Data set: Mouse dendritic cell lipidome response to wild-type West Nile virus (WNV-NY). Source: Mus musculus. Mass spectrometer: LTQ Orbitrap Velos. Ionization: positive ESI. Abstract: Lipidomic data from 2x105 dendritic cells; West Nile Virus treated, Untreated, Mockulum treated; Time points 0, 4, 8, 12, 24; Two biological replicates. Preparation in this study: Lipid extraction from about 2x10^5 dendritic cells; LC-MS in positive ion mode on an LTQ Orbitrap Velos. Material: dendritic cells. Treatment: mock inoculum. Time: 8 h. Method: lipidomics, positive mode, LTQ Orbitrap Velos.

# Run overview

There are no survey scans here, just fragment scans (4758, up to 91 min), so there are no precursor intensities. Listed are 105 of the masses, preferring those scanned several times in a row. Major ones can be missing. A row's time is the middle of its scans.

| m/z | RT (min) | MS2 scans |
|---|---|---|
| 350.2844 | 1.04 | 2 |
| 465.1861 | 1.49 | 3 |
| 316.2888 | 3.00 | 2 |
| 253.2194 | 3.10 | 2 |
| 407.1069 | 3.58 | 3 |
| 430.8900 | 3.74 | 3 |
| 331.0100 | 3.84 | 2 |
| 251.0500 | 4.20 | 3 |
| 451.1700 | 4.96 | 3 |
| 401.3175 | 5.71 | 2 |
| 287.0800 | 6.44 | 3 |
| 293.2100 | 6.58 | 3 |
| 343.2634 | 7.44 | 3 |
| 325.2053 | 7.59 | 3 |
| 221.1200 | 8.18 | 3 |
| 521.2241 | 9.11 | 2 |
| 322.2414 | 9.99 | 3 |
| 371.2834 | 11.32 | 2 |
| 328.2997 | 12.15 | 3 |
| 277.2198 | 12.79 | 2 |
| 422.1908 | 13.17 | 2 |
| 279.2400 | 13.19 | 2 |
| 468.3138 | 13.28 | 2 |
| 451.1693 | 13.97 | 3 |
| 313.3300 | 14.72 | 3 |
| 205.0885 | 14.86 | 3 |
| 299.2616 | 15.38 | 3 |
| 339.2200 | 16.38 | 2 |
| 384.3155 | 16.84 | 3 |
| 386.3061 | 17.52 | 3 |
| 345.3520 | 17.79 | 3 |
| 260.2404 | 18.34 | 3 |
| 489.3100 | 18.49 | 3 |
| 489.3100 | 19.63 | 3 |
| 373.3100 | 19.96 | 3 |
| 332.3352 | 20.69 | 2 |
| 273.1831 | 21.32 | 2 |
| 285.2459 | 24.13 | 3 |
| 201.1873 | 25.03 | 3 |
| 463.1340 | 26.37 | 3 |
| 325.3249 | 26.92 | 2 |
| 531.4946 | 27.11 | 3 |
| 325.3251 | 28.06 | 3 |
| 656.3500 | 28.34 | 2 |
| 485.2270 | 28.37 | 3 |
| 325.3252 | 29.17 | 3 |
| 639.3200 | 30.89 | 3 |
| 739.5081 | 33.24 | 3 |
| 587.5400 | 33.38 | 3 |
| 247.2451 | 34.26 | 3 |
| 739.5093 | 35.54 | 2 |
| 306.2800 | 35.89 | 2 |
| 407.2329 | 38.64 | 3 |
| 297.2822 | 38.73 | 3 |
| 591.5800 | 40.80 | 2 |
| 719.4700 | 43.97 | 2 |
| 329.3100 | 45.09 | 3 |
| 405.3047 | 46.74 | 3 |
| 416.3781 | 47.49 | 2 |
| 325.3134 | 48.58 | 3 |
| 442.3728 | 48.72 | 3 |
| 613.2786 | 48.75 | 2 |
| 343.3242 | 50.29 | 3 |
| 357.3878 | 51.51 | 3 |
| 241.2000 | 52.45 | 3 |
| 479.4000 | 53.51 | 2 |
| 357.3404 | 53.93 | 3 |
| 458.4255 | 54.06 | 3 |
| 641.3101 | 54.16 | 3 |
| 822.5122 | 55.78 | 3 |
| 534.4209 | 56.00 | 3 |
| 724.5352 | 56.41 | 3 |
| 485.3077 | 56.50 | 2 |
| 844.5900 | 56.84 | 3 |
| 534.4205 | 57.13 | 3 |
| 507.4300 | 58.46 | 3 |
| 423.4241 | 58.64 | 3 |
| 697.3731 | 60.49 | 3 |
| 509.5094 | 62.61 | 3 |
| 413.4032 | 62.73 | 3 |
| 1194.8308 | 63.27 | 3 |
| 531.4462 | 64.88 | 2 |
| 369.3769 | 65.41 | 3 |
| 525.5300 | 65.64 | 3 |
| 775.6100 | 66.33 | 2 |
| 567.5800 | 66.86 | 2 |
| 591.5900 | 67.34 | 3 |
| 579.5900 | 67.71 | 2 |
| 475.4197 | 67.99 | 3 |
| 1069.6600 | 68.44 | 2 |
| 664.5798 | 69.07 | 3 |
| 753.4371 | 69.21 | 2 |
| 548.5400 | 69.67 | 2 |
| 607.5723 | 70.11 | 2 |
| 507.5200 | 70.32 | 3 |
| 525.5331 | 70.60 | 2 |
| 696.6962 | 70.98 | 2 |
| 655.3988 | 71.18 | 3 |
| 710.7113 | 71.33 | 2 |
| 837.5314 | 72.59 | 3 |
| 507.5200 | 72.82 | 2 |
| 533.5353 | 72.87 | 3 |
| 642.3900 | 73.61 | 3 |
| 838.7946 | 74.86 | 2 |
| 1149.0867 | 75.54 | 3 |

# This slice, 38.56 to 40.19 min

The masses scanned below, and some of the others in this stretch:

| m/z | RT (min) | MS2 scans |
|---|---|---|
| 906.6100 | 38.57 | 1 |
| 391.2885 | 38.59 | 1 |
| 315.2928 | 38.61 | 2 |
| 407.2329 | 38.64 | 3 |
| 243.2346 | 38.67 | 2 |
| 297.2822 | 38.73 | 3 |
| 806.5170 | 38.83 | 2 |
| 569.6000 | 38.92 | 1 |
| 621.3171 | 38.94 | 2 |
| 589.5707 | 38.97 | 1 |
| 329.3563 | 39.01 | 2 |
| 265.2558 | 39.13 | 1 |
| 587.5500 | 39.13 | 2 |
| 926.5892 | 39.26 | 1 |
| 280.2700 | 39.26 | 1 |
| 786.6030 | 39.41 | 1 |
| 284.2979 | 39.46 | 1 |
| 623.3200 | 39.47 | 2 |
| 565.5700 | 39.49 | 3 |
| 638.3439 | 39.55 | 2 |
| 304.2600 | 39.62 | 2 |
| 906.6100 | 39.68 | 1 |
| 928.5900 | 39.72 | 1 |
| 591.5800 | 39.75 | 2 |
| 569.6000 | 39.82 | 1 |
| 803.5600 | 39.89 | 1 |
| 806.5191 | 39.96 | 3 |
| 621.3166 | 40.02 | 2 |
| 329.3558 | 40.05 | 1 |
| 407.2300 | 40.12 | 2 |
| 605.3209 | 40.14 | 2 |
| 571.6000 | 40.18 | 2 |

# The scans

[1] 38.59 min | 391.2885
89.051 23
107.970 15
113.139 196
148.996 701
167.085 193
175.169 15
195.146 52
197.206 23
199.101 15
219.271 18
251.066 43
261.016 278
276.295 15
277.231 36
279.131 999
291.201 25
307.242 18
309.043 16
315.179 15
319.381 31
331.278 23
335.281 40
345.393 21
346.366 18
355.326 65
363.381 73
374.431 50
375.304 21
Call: Composition C24H39O4+; not identified further. A better scan would help confirm this. Some main peaks are unassigned, so the spectrum may be mixed.

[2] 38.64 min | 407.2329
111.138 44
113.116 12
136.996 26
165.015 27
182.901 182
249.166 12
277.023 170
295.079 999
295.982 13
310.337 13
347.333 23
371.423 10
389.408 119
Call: Composition C20H39O4S2+; not identified further. A better scan would help confirm this. Some main peaks are unassigned, so the spectrum may be mixed.

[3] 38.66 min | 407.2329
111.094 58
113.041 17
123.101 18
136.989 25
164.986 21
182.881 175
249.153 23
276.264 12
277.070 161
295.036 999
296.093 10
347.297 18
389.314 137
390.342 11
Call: Composition C20H39O4S2+; not identified further. A better scan would help confirm this. Some main peaks are unassigned, so the spectrum may be mixed.

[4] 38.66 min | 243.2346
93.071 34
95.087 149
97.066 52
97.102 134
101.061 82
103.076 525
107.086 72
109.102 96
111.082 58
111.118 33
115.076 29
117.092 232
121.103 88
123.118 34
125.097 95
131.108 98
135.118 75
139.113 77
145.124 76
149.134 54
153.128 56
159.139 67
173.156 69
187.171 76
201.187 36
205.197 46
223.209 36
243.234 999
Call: Likely formula C15H30O2 ([M+H]+, ion C15H31O2+). Likely class: Fatty Acyls.
Fragment ions:
- 93.071 C7H9+
- 95.087 C7H11+
- 97.066 C6H9O+
- 97.102 C7H13+ (loss of C8H18O2)
- 101.061 C5H9O2+ (loss of C10H22)
- 103.076 C5H11O2+ (loss of C10H20)
- 107.086 C8H11+
- 109.102 C8H13+
- 111.082 C7H11O+
- 111.118 C8H15+ (loss of C7H16O2)
- 115.076 C6H11O2+ (loss of C9H20)
- 117.092 C6H13O2+ (loss of C9H18)
- 121.103 C9H13+
- 123.118 C9H15+
- 125.097 C8H13O+
- 131.108 C7H15O2+ (loss of C8H16)
- 145.124 C8H17O2+ (loss of C7H14)
- 159.139 C9H19O2+ (loss of C6H12)
- 173.156 C10H21O2+ (loss of C5H10)
- 187.171 C11H23O2+ (loss of C4H8)
- 201.187 C12H25O2+ (loss of C3H6)
- 243.234 precursor

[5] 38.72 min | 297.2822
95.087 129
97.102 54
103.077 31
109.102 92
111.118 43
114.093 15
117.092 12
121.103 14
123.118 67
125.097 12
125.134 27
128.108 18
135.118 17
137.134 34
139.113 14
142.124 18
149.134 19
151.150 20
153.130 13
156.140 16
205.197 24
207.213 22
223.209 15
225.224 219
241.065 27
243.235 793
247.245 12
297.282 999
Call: Tentative composition C19H37O2+.
Ranked candidates for C19H36O2 [M+H]+:
- cyclobutyl pentadecanoate, CCCCCCCCCCCCCCC(=O)OC1CCC1 14%
- not listed 86%
Fragment ions:
- 95.087 C7H11+
- 97.102 C7H13+
- 109.102 C8H13+ (loss of C11H24O2)
- 111.118 C8H15+ (loss of C11H22O2)
- 123.118 C9H15+ (loss of C10H22O2)
- 137.134 C10H17+ (loss of C9H20O2)
- 225.224 C15H29O+ (loss of C4H8O)
- 243.235 C15H31O2+ (loss of C4H6)
- 297.282 precursor

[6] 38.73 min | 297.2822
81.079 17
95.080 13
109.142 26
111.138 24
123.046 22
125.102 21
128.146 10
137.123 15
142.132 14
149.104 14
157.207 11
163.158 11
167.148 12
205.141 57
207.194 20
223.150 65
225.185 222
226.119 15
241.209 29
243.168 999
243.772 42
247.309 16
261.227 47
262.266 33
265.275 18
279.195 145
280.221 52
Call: Tentative composition C19H37O2+. A better scan would help confirm this. Some main peaks are unassigned, so the spectrum may be mixed.

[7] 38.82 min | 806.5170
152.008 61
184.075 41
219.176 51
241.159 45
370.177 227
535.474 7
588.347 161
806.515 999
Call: [M+Na]+ of C48H69N3O6; a weak lead is CC(C)Cc1cc(Cn2c(=O)n(Cc3cc(CC(C)C)c(O)c(C(C)(C)C)c3)c(=O)n(Cc3cc(CC(C)C)c(O)c(C(C)(C)C)c3)c2=O)cc(C(C)(C)C)c1O or something close to it. Likely class: Benzene and substituted derivatives.
Fragment ions:
- 152.008 C3H3N3NaO3+
- 806.515 precursor

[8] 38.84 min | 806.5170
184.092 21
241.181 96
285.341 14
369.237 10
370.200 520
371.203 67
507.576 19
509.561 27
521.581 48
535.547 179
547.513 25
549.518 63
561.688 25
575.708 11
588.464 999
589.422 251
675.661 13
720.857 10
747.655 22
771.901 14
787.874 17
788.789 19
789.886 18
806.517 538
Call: Likely formula C48H69N3O6 ([M+Na]+, ion C48H69N3NaO6+). Likely class: Benzene and substituted derivatives. A better scan would help confirm this.

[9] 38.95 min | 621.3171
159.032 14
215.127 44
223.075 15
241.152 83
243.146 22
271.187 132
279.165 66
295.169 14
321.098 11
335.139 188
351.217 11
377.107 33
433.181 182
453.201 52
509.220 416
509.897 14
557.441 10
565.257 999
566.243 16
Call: Likely formula C33H50O7P2 ([M+H]+, ion C33H51O7P2+). Likely class: Benzene and substituted derivatives. A better scan would help confirm this.
Ranked candidates for C33H50O7P2 [M+H]+:
- CC(C)(C)c1ccc(OP2OCC3(CO2)COP(=O)(Oc2ccc(C(C)(C)C)cc2C(C)(C)C)OC3)c(C(C)(C)C)c1 29%
- CC(C)(C)c1ccc(OP2(=O)OCC3(CO2)COP(=O)(c2ccc(C(C)(C)C)cc2C(C)(C)C)OC3)c(C(C)(C)C)c1 (in silico) 3%
- not listed 68%
Fragment ions:
- 453.201 C23H35O5P2+ (loss of C10H16O2)
- 565.257 C29H43O7P2+ (loss of C4H8)

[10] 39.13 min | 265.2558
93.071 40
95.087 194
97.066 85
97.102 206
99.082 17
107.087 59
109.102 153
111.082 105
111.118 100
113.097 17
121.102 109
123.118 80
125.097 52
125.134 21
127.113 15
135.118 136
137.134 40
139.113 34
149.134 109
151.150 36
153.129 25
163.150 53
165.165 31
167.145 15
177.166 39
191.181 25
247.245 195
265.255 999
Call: Composition C18H33O+; not identified further. Likely class: Fatty Acyls.
Fragment ions:
- 93.071 C7H9+ (loss of C11H24O)
- 95.087 C7H11+ (loss of C11H22O)
- 97.066 C6H9O+ (loss of C12H24)
- 97.102 C7H13+ (loss of C11H20O)
- 99.082 C6H11O+ (loss of C12H22)
- 107.087 C8H11+ (loss of C10H22O)
- 109.102 C8H13+ (loss of C10H20O)
- 111.082 C7H11O+ (loss of C11H22)
- 111.118 C8H15+ (loss of C10H18O)
- 113.097 C7H13O+ (loss of C11H20)
- 121.102 C9H13+ (loss of C9H20O)
- 123.118 C9H15+ (loss of C9H18O)
- 125.097 C8H13O+ (loss of C10H20)
- 125.134 C9H17+ (loss of C9H16O)
- 127.113 C8H15O+ (loss of C10H18)
- 135.118 C10H15+ (loss of C8H18O)
- 137.134 C10H17+ (loss of C8H16O)
- 139.113 C9H15O+ (loss of C9H18)
- 149.134 C11H17+ (loss of C7H16O)
- 151.150 C11H19+ (loss of C7H14O)
- 153.129 C10H17O+ (loss of C8H16)
- 163.150 C12H19+ (loss of C6H14O)
- 165.165 C12H21+ (loss of C6H12O)
- 167.145 C11H19O+ (loss of C7H14)
- 177.166 C13H21+ (loss of C5H12O)
- 191.181 C14H23+ (loss of C4H10O)
- 247.245 C18H31+ (loss of H2O)
- 265.255 precursor

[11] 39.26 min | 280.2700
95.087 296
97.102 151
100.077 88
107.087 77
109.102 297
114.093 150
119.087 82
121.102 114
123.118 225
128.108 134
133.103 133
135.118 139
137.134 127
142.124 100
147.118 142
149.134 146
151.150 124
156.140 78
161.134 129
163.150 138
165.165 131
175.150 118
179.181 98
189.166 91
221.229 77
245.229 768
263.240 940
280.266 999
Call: Formula: undetermined. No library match.

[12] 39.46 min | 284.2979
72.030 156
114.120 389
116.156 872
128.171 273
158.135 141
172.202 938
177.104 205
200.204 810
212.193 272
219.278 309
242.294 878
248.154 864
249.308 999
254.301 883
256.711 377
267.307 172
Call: Tentative composition C18H38NO+. A better scan would help confirm this.

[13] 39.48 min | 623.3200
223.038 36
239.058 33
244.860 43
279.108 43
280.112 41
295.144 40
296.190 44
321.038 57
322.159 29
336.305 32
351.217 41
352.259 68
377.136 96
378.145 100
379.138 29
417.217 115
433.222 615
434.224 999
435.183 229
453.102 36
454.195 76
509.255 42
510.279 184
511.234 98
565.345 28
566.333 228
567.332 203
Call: Tentative composition C33H51O7P2+. What was isolated is the M+2 isotope of that ion.

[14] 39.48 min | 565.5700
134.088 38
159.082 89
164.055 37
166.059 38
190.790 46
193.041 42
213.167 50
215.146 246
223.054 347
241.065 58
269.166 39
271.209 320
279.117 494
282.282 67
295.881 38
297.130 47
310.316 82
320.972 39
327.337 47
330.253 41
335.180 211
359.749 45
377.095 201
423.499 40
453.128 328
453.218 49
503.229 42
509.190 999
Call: Tentative composition C36H73N2O2+. Some main peaks are unassigned, so the spectrum may be mixed.

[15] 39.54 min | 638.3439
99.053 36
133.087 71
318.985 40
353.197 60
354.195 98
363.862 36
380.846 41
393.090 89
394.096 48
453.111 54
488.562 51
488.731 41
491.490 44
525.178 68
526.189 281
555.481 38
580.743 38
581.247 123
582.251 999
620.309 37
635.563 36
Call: Tentative composition C33H54NO7P2+. This ion alone may not settle the call. Some main peaks are unassigned, so the spectrum may be mixed.

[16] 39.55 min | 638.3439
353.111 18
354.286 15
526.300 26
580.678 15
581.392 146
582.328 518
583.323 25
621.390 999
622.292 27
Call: Tentative composition C33H54NO7P2+. This ion alone may not settle the call. Some main peaks are unassigned, so the spectrum may be mixed.

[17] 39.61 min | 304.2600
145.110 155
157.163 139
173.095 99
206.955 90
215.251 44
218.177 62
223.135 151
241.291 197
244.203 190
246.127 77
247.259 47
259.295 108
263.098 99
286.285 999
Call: Tentative composition C18H35NNaO+. This ion alone may not settle the call. Some main peaks are unassigned, so the spectrum may be mixed.

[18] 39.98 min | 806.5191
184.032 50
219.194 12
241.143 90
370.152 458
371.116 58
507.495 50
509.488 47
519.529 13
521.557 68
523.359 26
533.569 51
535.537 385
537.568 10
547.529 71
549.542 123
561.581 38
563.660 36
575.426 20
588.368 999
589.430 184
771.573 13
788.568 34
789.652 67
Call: Likely formula C48H69N3O6 ([M+Na]+, ion C48H69N3NaO6+). Likely class: Benzene and substituted derivatives. A better scan would help confirm this.

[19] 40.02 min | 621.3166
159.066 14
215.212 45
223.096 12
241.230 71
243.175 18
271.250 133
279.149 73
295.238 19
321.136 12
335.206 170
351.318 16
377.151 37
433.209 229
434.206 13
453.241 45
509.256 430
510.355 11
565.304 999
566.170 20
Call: Composition C33H51O7P2+; not identified further. A better scan would help confirm this.

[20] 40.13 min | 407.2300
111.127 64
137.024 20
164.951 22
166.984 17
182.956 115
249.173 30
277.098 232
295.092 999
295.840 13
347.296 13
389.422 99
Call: Composition C20H39O4S2+; not identified further. A better scan would help confirm this. Some main peaks are unassigned, so the spectrum may be mixed.

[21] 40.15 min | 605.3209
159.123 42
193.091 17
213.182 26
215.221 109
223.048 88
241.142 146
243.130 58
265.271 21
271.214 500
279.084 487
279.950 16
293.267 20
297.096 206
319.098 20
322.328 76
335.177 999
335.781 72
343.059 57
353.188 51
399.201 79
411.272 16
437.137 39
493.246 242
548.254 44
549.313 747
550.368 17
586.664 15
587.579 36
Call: [M+H]+ of C33H50O6P2, probably Bis (2,4-di-tert-butylphenyl) pentaerythritol diphosphite, CC(C)(C)c1ccc(OP2OCC3(CO2)COP(Oc2ccc(C(C)(C)C)cc2C(C)(C)C)OC3)c(C(C)(C)C)c1. Likely class: Benzene and substituted derivatives. A better scan would help confirm this.
Ranked candidates for C33H50O6P2 [M+H]+:
- Bis (2,4-di-tert-butylphenyl) pentaerythritol diphosphite, CC(C)(C)c1ccc(OP2OCC3(CO2)COP(Oc2ccc(C(C)(C)C)cc2C(C)(C)C)OC3)c(C(C)(C)C)c1 73%
- not listed 27%
Fragment ions:
- 335.177 C12H33O6P2+

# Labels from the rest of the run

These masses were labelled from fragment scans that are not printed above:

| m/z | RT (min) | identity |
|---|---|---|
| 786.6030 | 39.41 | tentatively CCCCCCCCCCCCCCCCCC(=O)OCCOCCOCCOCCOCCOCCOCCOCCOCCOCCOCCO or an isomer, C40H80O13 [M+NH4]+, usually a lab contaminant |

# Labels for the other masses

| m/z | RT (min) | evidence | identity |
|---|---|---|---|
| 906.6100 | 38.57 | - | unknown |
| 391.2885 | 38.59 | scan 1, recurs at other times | probably C24H39O4+ (the spectrum may be mixed) (perhaps background, or a peak's tail) |
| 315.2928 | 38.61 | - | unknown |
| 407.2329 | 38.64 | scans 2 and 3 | probably C20H39O4S2+ (the spectrum may be mixed) |
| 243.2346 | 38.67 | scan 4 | probably C15H30O2 [M+H]+ |
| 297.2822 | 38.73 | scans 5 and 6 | tentatively C19H37O2+ |
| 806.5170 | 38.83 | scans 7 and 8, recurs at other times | tentatively CC(C)Cc1cc(Cn2c(=O)n(Cc3cc(CC(C)C)c(O)c(C(C)(C)C)c3)c(=O)n(Cc3cc(CC(C)C)c(O)c(C(C)(C)C)c3)c2=O)cc(C(C)(C)C)c1O or an isomer, C48H69N3O6 [M+Na]+, usually a lab contaminant (perhaps background, or a peak's tail) |
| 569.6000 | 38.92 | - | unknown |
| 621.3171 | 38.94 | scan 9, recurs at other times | probably C33H50O7P2 [M+H]+ (perhaps background, or a peak's tail) |
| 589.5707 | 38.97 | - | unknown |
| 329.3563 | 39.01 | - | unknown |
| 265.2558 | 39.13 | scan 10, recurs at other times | C18H33O+ (perhaps background, or a peak's tail) |
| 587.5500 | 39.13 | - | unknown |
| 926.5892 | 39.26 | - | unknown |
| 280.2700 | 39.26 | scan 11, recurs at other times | unknown (perhaps background, or a peak's tail) |
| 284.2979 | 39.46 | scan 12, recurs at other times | tentatively C18H38NO+ (perhaps background, or a peak's tail) |
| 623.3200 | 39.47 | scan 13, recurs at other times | perhaps an isotope peak of C33H51O7P2+ (perhaps background, or a peak's tail) |
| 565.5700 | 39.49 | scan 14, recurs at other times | tentatively C36H73N2O2+ (the spectrum may be mixed) (perhaps background, or a peak's tail) |
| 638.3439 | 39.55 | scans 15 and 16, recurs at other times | tentatively C33H54NO7P2+ (the spectrum may be mixed) (perhaps background, or a peak's tail) |
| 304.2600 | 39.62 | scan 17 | tentatively C18H35NNaO+ (the spectrum may be mixed) |
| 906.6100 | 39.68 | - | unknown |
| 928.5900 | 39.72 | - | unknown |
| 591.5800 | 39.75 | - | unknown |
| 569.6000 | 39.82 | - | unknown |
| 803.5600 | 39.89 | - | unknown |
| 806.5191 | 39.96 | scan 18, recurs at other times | probably C48H69N3O6 [M+Na]+ (perhaps background, or a peak's tail) |
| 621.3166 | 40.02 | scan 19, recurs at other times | probably C33H51O7P2+ (perhaps background, or a peak's tail) |
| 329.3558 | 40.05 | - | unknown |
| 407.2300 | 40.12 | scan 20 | probably C20H39O4S2+ (the spectrum may be mixed) |
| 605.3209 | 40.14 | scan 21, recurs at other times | likely Bis (2,4-di-tert-butylphenyl) pentaerythritol diphosphite, C33H50O6P2 [M+H]+, usually a lab contaminant (perhaps background, or a peak's tail) |
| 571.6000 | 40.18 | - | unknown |